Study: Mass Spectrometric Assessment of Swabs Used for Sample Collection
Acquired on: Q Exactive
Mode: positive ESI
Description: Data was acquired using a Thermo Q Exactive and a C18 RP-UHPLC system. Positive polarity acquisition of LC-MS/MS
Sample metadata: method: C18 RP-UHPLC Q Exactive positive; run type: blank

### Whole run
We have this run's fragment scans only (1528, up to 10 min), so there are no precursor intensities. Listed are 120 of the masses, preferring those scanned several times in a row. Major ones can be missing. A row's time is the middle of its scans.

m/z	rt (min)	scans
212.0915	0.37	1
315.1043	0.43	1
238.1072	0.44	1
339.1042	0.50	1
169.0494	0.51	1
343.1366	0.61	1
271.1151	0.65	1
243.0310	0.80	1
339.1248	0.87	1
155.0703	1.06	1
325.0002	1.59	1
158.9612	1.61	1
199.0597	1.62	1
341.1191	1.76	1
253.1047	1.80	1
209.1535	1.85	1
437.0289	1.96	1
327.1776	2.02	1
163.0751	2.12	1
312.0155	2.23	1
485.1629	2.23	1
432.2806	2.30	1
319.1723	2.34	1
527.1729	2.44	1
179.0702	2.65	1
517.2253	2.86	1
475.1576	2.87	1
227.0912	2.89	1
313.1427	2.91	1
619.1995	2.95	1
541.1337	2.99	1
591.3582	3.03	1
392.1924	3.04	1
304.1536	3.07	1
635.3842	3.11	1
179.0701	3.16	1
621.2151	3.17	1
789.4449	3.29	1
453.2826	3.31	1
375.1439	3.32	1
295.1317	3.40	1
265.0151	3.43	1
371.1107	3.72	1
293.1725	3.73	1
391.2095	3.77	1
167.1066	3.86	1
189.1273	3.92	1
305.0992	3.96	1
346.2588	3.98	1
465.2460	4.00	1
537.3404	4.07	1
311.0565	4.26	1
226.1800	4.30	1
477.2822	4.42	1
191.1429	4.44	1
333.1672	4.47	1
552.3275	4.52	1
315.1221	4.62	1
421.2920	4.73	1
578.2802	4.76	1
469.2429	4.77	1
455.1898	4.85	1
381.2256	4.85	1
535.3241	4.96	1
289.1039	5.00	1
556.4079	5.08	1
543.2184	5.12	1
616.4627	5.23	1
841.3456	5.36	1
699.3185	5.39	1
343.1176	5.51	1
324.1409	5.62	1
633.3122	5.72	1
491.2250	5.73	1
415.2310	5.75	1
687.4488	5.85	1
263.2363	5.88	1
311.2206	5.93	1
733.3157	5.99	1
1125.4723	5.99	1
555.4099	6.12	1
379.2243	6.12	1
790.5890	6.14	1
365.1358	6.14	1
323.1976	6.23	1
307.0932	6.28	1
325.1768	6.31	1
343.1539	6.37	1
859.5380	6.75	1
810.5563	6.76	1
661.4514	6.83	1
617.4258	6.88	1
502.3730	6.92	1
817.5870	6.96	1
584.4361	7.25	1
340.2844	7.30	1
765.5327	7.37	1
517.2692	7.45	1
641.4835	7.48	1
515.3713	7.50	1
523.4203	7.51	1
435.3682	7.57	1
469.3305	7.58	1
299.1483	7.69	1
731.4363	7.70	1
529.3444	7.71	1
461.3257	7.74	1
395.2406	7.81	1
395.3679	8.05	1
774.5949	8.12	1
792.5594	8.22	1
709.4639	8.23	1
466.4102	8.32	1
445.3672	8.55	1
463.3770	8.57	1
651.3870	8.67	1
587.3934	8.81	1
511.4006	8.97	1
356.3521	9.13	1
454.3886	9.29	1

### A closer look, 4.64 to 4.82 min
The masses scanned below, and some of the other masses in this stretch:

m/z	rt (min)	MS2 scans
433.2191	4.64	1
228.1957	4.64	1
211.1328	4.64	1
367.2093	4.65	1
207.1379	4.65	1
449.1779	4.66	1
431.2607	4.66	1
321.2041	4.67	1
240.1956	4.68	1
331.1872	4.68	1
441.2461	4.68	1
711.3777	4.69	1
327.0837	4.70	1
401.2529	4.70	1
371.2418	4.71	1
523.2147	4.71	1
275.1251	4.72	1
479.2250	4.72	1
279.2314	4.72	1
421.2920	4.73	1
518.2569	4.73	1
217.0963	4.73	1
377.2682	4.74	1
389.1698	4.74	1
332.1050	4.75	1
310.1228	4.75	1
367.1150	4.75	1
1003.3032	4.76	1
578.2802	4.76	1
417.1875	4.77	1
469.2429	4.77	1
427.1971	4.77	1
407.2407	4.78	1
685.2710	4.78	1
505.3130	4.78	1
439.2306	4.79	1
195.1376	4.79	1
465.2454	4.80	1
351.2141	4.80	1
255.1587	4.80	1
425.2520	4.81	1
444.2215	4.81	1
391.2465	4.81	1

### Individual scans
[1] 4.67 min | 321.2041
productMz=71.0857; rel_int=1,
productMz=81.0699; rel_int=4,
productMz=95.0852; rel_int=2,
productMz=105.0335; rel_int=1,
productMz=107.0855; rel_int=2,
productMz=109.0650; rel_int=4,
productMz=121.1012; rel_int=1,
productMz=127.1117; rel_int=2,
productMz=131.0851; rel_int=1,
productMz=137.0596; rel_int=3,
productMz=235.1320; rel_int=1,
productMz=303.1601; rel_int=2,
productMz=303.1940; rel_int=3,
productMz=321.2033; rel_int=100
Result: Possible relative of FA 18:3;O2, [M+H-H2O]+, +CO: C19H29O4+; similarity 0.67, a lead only. Tentative formulas, best first: C19H29O4+ 0.82; C17H30NaO4+ 0.10. If right, neutral C19H28O4, [M+H]+. Under C19H29O4+: assigned ions: 235.1320 C14H19O3+, 137.0596 C8H9O2+, 131.0851 C10H11+, 127.1117 C8H15O+, 121.1012 C9H13+, 109.0650 C7H9O+, 107.0855 C8H11+, 105.0335 C7H5O+, 95.0852 C7H11+, 81.0699 C6H9+, 71.0857 C5H11+. Precursor loses H2O to 303.1940.

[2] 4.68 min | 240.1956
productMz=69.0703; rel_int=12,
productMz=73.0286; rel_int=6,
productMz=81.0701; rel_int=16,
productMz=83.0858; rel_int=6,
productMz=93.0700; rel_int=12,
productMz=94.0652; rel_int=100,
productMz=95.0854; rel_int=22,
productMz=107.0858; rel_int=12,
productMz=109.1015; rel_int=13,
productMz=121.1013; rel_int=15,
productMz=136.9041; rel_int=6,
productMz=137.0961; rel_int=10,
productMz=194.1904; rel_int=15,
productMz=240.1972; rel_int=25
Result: Composition C14H26NO2+; not identified further. Confidence 0.98.
Fragment ions: 69.0703 C5H9+; 73.0286 C3H5O2+; 81.0701 C6H9+; 83.0858 C6H11+; 93.0700 C7H9+; 94.0652 C6H8N+; 95.0854 C7H11+; 107.0858 C8H11+; 109.1015 C8H13+; 121.1013 C9H13+; 137.0961 C9H13O+; 194.1904 C13H24N+; 240.1972 C14H26NO2+ precursor

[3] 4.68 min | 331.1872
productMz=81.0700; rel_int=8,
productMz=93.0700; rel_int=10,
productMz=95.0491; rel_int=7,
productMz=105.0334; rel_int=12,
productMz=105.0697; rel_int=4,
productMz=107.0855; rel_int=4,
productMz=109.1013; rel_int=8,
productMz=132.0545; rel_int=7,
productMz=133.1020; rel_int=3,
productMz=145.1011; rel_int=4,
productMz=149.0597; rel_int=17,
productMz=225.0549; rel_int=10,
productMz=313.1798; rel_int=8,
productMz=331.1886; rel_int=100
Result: Ion formula probably C18H28NaO4+. Confidence 0.67.
Fragment ions: 81.0700 C6H9+; 93.0700 C7H9+; 95.0491 C6H7O+; 105.0334 C7H5O+; 105.0697 C8H9+; 107.0855 C8H11+; 109.1013 C8H13+; 133.1020 C10H13+; 145.1011 C11H13+; 149.0597 C9H9O2+; 331.1886 C18H28NaO4+ precursor

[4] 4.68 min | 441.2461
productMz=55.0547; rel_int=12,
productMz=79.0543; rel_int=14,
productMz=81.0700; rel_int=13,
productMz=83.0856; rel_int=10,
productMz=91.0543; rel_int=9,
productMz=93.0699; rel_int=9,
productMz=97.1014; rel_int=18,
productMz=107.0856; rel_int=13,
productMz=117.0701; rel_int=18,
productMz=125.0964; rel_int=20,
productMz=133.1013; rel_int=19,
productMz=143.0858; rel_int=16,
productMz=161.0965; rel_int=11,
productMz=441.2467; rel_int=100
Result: Ion formula probably C21H38NaO8+. Another ion of the same compound would help confirm this. Confidence 0.71.
Fragment ions: 55.0547 C4H7+; 79.0543 C6H7+; 81.0700 C6H9+; 83.0856 C6H11+; 91.0543 C7H7+; 93.0699 C7H9+; 97.1014 C7H13+; 107.0856 C8H11+; 117.0701 C9H9+; 125.0964 C8H13O+; 133.1013 C10H13+; 143.0858 C11H11+; 161.0965 C11H13O+; 441.2467 C21H38NaO8+ precursor

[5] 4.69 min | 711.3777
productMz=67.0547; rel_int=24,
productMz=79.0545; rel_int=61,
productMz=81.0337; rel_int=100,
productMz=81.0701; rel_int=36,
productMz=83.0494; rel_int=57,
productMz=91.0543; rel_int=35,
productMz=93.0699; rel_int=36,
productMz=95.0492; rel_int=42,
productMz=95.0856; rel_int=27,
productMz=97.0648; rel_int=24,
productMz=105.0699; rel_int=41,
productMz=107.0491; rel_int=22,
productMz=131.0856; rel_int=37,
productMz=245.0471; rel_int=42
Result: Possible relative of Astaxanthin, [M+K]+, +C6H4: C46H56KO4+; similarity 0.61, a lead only. Tentative formulas, best first: C33H59O16+ 0.71. If right, neutral C33H58O16, [M+H]+. Under C33H59O16+: assigned ions: 131.0856 C10H11+, 107.0491 C7H7O+, 105.0699 C8H9+, 97.0648 C6H9O+, 95.0856 C7H11+, 95.0492 C6H7O+, 93.0699 C7H9+, 91.0543 C7H7+, 83.0494 C5H7O+, 81.0701 C6H9+, 81.0337 C5H5O+, 79.0545 C6H7+, 67.0547 C5H7+.

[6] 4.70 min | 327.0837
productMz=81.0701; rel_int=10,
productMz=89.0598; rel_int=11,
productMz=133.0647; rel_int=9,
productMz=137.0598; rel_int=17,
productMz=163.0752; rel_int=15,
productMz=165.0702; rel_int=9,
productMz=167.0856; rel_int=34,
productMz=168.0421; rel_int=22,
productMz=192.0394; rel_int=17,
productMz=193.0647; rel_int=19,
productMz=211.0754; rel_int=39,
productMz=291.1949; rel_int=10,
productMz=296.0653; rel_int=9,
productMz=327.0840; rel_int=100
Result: C16H16NaO6+; most likely C16H16O6 as [M+Na]+. No structure assigned. Confidence 0.75.
Fragment ions: 81.0701 C6H9+; 89.0598 C4H9O2+; 133.0647 C9H9O+; 137.0598 C8H9O2+; 163.0752 C10H11O2+; 165.0702 C13H9+; 167.0856 C13H11+; 168.0421 C8H8O4+•; 192.0394 C8H9NaO4+•; 193.0647 C14H9O+; 211.0754 C14H11O2+; 296.0653 C15H13NaO5+•; 327.0840 C16H16NaO6+ precursor

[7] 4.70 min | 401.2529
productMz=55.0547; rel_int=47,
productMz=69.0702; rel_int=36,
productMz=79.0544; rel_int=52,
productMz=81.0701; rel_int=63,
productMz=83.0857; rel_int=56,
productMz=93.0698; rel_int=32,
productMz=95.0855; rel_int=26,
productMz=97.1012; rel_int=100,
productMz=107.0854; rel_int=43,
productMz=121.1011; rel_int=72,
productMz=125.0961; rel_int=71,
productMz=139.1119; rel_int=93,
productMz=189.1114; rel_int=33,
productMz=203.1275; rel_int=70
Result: C21H37O7+; most likely C21H36O7 as [M+H]+. No structure assigned. This scan alone may not settle the call. Confidence 0.72.
Fragment ions: 55.0547 C4H7+; 69.0702 C5H9+; 79.0544 C6H7+; 81.0701 C6H9+; 83.0857 C6H11+; 93.0698 C7H9+; 95.0855 C7H11+; 97.1012 C7H13+; 107.0854 C8H11+; 121.1011 C9H13+; 125.0961 C8H13O+; 139.1119 C9H15O+; 189.1114 C9H17O4+; 203.1275 C10H19O4+

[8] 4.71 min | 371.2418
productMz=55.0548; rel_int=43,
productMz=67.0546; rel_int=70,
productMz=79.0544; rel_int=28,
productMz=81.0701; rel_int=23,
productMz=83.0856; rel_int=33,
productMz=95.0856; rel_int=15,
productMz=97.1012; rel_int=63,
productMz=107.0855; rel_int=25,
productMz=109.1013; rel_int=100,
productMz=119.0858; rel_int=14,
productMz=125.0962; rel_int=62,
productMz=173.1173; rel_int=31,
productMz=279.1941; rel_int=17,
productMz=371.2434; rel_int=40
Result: C20H35O6+; most likely C20H34O6 as [M+H]+. No structure assigned. Confidence 0.79.
Fragment ions: 55.0548 C4H7+; 67.0546 C5H7+; 79.0544 C6H7+; 81.0701 C6H9+; 83.0856 C6H11+; 95.0856 C7H11+; 97.1012 C7H13+; 107.0855 C8H11+; 109.1013 C8H13+; 119.0858 C9H11+; 125.0962 C8H13O+; 173.1173 C9H17O3+; 279.1941 C17H27O3+; 371.2434 C20H35O6+ precursor

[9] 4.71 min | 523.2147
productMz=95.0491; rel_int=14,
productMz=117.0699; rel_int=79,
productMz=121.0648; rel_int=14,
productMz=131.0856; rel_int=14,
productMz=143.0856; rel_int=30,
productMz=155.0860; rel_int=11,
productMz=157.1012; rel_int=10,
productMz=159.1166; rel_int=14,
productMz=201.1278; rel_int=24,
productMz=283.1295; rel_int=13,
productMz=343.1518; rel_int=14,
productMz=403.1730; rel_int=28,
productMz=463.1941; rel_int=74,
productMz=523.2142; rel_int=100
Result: C24H36NaO11+; most likely C24H36O11 as [M+Na]+. No structure assigned. Confidence 0.97.
Fragment ions: 95.0491 C6H7O+; 117.0699 C9H9+; 121.0648 C8H9O+; 131.0856 C10H11+; 143.0856 C11H11+; 155.0860 C12H11+; 157.1012 C12H13+; 159.1166 C12H15+; 201.1278 C14H17O+; 283.1295 C16H20NaO3+; 343.1518 C18H24NaO5+; 403.1730 C20H28NaO7+; 463.1941 C22H32NaO9+; 523.2142 C24H36NaO11+ precursor

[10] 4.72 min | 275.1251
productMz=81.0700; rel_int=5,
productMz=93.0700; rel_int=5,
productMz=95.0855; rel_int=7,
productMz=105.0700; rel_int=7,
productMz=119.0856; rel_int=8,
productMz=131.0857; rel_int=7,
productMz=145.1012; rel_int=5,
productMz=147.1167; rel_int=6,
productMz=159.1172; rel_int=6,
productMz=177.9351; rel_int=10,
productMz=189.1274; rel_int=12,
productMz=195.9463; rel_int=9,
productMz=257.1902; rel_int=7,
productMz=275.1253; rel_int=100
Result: Ion formula probably C14H20NaO4+. Confidence 0.69.
Fragment ions: 81.0700 C6H9+; 93.0700 C7H9+; 95.0855 C7H11+; 105.0700 C8H9+; 119.0856 C9H11+; 131.0857 C10H11+; 145.1012 C11H13+; 147.1167 C11H15+; 159.1172 C12H15+; 189.1274 C13H17O+; 275.1253 C14H20NaO4+ precursor

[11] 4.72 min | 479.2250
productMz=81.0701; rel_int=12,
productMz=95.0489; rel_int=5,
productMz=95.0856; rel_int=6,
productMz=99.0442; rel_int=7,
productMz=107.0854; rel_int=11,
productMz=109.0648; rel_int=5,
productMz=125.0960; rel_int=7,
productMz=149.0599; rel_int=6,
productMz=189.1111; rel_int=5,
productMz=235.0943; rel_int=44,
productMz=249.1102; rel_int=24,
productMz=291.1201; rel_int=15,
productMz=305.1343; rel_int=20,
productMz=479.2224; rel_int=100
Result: C23H36NaO9+; most likely C23H36O9 as [M+Na]+. No structure assigned. Confidence 0.88.
Fragment ions: 81.0701 C6H9+; 95.0489 C6H7O+; 95.0856 C7H11+; 99.0442 C5H7O2+; 107.0854 C8H11+; 109.0648 C7H9O+; 125.0960 C8H13O+; 149.0599 C9H9O2+; 235.0943 C11H16NaO4+; 249.1102 C12H18NaO4+; 291.1201 C14H20NaO5+; 479.2224 C23H36NaO9+ precursor

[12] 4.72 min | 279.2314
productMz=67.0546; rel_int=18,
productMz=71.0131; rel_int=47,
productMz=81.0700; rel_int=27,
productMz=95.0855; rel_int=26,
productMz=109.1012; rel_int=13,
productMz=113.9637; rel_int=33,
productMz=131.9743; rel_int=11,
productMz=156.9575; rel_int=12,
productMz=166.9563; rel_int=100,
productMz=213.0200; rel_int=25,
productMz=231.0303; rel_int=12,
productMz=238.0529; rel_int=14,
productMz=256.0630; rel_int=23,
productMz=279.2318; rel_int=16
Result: Composition C18H31O2+; not identified further. Some main peaks are unassigned, so the spectrum may be mixed.

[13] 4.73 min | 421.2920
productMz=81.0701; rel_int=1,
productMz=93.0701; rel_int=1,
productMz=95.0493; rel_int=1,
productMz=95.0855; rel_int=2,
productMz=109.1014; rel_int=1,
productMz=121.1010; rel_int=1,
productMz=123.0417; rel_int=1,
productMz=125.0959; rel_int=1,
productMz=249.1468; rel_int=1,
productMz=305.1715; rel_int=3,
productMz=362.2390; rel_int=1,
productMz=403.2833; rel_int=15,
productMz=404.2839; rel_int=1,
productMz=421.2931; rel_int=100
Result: Ion formula probably C23H42NaO5+. Confidence 0.63.
Fragment ions: 81.0701 C6H9+; 93.0701 C7H9+; 95.0493 C6H7O+; 95.0855 C7H11+; 109.1014 C8H13+; 121.1010 C9H13+; 123.0417 C5H8NaO2+; 125.0959 C8H13O+; 249.1468 C13H22NaO3+; 305.1715 C16H26NaO4+; 403.2833 C23H40NaO4+; 421.2931 C23H42NaO5+ precursor

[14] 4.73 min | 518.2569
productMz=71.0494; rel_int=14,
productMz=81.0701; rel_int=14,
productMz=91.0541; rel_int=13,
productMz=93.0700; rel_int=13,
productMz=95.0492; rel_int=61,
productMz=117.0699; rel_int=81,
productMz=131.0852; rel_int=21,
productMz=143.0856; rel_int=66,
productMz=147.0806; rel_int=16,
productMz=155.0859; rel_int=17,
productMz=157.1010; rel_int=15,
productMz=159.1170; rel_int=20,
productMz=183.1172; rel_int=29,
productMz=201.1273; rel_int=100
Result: C24H40NO11+; most likely C24H36O11 as [M+NH4]+. No structure assigned. Confidence 0.96.
Fragment ions: 71.0494 C4H7O+; 81.0701 C6H9+; 91.0541 C7H7+; 93.0700 C7H9+; 95.0492 C6H7O+; 117.0699 C9H9+; 131.0852 C10H11+; 143.0856 C11H11+; 147.0806 C10H11O+; 155.0859 C12H11+; 157.1010 C12H13+; 159.1170 C12H15+; 183.1172 C14H15+; 201.1273 C14H17O+

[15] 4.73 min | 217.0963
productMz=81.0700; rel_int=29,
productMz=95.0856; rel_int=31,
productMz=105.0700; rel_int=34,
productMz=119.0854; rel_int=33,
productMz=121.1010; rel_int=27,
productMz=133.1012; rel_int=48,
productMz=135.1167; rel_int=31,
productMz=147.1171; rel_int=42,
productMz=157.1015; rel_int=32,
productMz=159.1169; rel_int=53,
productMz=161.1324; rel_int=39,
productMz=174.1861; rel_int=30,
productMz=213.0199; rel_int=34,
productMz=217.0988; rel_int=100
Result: Fragments with one fitting formula: 133.1012 C10H13+, 121.1010 C9H13+, 119.0854 C9H11+, 105.0700 C8H9+, 95.0856 C7H11+, 81.0700 C6H9+.

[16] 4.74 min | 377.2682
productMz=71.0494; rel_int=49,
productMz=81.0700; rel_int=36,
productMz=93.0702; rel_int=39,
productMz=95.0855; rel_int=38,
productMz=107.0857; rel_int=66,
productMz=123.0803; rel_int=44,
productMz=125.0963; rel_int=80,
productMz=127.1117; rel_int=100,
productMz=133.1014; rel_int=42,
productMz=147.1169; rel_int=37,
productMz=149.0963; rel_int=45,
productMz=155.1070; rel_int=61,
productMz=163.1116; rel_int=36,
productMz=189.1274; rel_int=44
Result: Composition C23H37O4+; not identified further. Another ion of the same compound would help confirm this. Confidence 0.98.
Fragment ions: 71.0494 C4H7O+; 81.0700 C6H9+; 93.0702 C7H9+; 95.0855 C7H11+; 107.0857 C8H11+; 123.0803 C8H11O+; 125.0963 C8H13O+; 127.1117 C8H15O+; 133.1014 C10H13+; 147.1169 C11H15+; 149.0963 C10H13O+; 155.1070 C9H15O2+; 163.1116 C11H15O+; 189.1274 C13H17O+

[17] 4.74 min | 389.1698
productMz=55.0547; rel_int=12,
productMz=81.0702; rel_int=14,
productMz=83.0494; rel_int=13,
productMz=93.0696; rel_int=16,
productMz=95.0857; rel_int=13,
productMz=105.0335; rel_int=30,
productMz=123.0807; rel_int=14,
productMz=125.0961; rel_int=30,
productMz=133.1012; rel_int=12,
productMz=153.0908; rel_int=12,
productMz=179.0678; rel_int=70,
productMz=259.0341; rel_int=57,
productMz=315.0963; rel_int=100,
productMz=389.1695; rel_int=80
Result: Fragments with one fitting formula: 133.1012 C10H13+, 125.0961 C8H13O+, 123.0807 C8H11O+, 95.0857 C7H11+, 93.0696 C7H9+, 83.0494 C5H7O+, 81.0702 C6H9+, 55.0547 C4H7+.

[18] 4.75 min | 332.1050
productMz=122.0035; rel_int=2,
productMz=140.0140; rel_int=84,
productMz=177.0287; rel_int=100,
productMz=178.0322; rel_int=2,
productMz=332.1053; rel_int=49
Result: Ion formula probably C12H24NNaO4PS+. Confidence 0.52.
Fragment ions: 177.0287 C4H11NaO4P+; 332.1053 C12H24NNaO4PS+ precursor

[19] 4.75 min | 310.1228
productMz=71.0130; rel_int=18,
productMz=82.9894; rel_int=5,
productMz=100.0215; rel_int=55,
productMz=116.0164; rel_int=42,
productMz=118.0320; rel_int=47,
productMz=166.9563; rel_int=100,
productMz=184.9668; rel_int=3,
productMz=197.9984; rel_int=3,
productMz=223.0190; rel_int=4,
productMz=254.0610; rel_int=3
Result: Ion formula probably C12H25NO4PS+. Confidence 0.67.
Chance of each structure for C12H24NO4PS [M+H]+: CCCCOP(=O)(OCCCC)SC=CC(=O)NC (in silico) 0.13; not listed 0.87
Fragment ions: 82.9894 H4O3P+; 100.0215 C4H6NS+; 116.0164 C4H6NOS+; 118.0320 C4H8NOS+; 166.9563 C3H4O4PS+; 223.0190 C7H12O4PS+

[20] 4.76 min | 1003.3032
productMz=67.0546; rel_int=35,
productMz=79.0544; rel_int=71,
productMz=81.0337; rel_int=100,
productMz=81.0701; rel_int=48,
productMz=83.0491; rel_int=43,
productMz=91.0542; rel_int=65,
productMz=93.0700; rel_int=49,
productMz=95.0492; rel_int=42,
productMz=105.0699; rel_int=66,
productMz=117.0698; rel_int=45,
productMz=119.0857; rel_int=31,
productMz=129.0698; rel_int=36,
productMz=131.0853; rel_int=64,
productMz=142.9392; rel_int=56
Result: Fragments with one fitting formula: 131.0853 C10H11+, 129.0698 C10H9+, 119.0857 C9H11+, 117.0698 C9H9+, 105.0699 C8H9+, 95.0492 C6H7O+, 93.0700 C7H9+, 91.0542 C7H7+, 81.0701 C6H9+, 81.0337 C5H5O+, 79.0544 C6H7+, 67.0546 C5H7+. Often a marker: 91.0542 (benzyl or tropylium); isomers are possible.

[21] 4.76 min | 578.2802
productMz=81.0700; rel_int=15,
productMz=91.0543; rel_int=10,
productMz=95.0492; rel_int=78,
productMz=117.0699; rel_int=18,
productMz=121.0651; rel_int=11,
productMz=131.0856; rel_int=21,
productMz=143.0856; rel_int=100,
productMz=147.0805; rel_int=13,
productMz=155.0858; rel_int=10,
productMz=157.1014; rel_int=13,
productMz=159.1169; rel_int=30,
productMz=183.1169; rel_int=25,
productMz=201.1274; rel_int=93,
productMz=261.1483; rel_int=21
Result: C26H44NO13+; most likely C26H40O13 as [M+NH4]+. No structure assigned. Confidence 0.88.
Fragment ions: 81.0700 C6H9+; 91.0543 C7H7+; 95.0492 C6H7O+; 117.0699 C9H9+; 121.0651 C8H9O+; 131.0856 C10H11+; 143.0856 C11H11+; 147.0805 C10H11O+; 155.0858 C12H11+; 157.1014 C12H13+; 159.1169 C12H15+; 183.1169 C14H15+; 201.1274 C14H17O+; 261.1483 C16H21O3+

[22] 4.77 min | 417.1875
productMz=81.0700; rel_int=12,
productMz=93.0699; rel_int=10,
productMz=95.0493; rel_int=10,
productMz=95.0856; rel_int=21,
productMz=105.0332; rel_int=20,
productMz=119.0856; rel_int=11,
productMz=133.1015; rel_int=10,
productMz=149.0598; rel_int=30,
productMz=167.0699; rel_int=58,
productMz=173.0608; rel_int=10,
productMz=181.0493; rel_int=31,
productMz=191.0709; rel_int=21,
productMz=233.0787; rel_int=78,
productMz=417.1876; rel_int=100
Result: C21H30NaO7+; most likely C21H30O7 as [M+Na]+. No structure assigned. This scan alone may not settle the call. Confidence 0.84.
Fragment ions: 81.0700 C6H9+; 93.0699 C7H9+; 95.0493 C6H7O+; 95.0856 C7H11+; 105.0332 C7H5O+; 119.0856 C9H11+; 133.1015 C10H13+; 149.0598 C9H9O2+; 167.0699 C9H11O3+; 181.0493 C9H9O4+; 191.0709 C11H11O3+; 233.0787 C11H14NaO4+; 417.1876 C21H30NaO7+ precursor

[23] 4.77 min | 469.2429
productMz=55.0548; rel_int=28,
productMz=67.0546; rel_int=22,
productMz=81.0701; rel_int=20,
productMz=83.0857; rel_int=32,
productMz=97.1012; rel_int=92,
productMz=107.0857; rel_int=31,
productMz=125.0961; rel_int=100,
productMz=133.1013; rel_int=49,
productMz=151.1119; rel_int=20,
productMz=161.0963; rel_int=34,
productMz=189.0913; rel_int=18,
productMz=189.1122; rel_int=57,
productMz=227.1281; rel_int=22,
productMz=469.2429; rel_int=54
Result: Ion formula probably C24H37O9+. Confidence 0.57.
Fragment ions: 55.0548 C4H7+; 67.0546 C5H7+; 81.0701 C6H9+; 83.0857 C6H11+; 97.1012 C7H13+; 107.0857 C8H11+; 125.0961 C8H13O+; 133.1013 C10H13+; 151.1119 C10H15O+; 161.0963 C11H13O+; 189.0913 C12H13O2+; 189.1122 C9H17O4+; 227.1281 C12H19O4+; 469.2429 C24H37O9+ precursor

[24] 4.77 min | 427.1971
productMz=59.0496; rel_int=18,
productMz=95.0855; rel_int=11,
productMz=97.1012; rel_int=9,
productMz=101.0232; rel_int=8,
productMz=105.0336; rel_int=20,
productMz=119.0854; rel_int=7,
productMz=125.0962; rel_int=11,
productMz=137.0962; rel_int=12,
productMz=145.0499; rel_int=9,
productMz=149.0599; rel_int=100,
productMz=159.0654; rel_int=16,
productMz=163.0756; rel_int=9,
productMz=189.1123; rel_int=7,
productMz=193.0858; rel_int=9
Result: Tentative formulas, best first: C22H27N4O5+ 0.49; C21H31O9+ 0.34. Fragments with one fitting formula: 137.0962 C9H13O+, 125.0962 C8H13O+, 119.0854 C9H11+, 101.0232 C4H5O3+, 97.1012 C7H13+, 95.0855 C7H11+, 59.0496 C3H7O+.

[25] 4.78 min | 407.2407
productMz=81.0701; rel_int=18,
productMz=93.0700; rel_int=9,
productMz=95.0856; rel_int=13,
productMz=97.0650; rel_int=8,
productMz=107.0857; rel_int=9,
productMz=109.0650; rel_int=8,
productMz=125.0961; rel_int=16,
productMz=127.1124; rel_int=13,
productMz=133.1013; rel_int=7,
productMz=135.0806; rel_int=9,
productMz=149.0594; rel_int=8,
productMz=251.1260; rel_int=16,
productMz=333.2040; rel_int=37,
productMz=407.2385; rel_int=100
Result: Tentative formulas, best first: C21H36NaO6+ 0.09. Fragments with one fitting formula: 135.0806 C9H11O+, 133.1013 C10H13+, 127.1124 C8H15O+, 125.0961 C8H13O+, 109.0650 C7H9O+, 107.0857 C8H11+, 97.0650 C6H9O+, 95.0856 C7H11+, 93.0700 C7H9+, 81.0701 C6H9+.

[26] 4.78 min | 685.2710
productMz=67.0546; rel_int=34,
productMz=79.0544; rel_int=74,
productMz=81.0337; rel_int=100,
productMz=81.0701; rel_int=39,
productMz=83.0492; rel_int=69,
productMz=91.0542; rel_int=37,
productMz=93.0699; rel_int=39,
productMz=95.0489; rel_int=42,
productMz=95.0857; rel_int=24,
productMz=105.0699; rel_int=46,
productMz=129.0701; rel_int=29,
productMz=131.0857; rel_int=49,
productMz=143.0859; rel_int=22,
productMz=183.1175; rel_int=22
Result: Tentative formulas, best first: C32H45O16+ 0.58. If right, neutral C32H44O16, [M+H]+. Under C32H45O16+: peaks explained: 183.1175 C14H15+, 143.0859 C11H11+, 131.0857 C10H11+, 129.0701 C10H9+, 105.0699 C8H9+, 95.0857 C7H11+, 95.0489 C6H7O+, 93.0699 C7H9+, 91.0542 C7H7+, 83.0492 C5H7O+, 81.0701 C6H9+, 81.0337 C5H5O+, 79.0544 C6H7+, 67.0546 C5H7+.

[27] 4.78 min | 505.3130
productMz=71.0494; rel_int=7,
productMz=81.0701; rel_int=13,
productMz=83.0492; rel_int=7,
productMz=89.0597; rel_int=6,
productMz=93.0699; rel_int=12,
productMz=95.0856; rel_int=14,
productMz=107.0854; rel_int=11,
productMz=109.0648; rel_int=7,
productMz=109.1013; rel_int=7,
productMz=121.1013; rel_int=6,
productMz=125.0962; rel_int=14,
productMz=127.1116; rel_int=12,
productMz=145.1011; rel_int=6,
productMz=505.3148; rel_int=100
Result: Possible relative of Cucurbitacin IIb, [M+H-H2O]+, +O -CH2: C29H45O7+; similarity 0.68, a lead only. Tentative formulas, best first: C29H45O7+ 0.22. Fragments with one fitting formula: 145.1011 C11H13+, 125.0962 C8H13O+, 121.1013 C9H13+, 109.1013 C8H13+, 109.0648 C7H9O+, 107.0854 C8H11+, 95.0856 C7H11+, 93.0699 C7H9+, 89.0597 C4H9O2+, 83.0492 C5H7O+, 81.0701 C6H9+, 71.0494 C4H7O+. Often a marker: 89.0597 (polyethylene glycol unit); isomers are possible.

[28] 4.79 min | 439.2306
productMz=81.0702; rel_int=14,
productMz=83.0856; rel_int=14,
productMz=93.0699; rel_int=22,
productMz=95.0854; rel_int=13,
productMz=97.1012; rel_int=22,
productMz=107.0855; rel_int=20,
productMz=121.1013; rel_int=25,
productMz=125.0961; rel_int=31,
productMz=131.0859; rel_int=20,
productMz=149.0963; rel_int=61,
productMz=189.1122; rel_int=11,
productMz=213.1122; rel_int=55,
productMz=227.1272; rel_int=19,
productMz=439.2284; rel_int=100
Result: Ion formula probably C21H36NaO8+. Another ion of the same compound would help confirm this. Confidence 0.77.
Fragment ions: 81.0702 C6H9+; 83.0856 C6H11+; 93.0699 C7H9+; 95.0854 C7H11+; 97.1012 C7H13+; 107.0855 C8H11+; 121.1013 C9H13+; 125.0961 C8H13O+; 131.0859 C10H11+; 149.0963 C10H13O+; 189.1122 C9H17O4+; 213.1122 C11H17O4+; 227.1272 C12H19O4+; 439.2284 C21H36NaO8+ precursor

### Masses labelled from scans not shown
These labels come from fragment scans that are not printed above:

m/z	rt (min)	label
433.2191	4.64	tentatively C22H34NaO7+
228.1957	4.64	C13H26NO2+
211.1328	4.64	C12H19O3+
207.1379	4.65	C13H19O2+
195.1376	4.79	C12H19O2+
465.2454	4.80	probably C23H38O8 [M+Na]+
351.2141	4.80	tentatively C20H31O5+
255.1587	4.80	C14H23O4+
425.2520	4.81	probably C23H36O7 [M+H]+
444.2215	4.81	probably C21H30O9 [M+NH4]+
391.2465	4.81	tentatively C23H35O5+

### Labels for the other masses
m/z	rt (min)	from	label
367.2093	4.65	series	probably a PEG-type polymer or detergent, one of a series 44.026 Da apart in neutral mass
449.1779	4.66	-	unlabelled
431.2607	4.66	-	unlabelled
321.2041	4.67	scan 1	unlabelled
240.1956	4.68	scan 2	C14H26NO2+
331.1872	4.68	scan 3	tentatively C18H28NaO4+
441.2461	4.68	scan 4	tentatively C21H38NaO8+
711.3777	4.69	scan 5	unlabelled
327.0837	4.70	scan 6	probably C16H16O6 [M+Na]+
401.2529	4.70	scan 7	probably C21H36O7 [M+H]+
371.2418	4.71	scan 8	probably C20H34O6 [M+H]+
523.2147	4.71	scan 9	probably C24H36O11 [M+Na]+
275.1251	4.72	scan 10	tentatively C14H20NaO4+
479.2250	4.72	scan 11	probably C23H36O9 [M+Na]+
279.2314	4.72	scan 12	probably C18H31O2+ (the spectrum may be mixed)
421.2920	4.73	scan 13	tentatively C23H42NaO5+
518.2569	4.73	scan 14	probably C24H36O11 [M+NH4]+
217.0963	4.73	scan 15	unlabelled
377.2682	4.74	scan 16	probably C23H37O4+
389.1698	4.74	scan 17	unlabelled
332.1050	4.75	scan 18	tentatively C12H24NNaO4PS+
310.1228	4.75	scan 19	tentatively C12H25NO4PS+
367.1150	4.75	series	probably a PEG-type polymer or detergent, one of a series 44.026 Da apart in neutral mass
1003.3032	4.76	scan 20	unlabelled
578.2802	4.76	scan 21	probably C26H40O13 [M+NH4]+
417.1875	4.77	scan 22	probably C21H30O7 [M+Na]+
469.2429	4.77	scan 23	tentatively C24H37O9+
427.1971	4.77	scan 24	unlabelled
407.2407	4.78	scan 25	unlabelled
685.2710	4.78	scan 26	unlabelled
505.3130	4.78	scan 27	unlabelled
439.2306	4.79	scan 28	tentatively C21H36NaO8+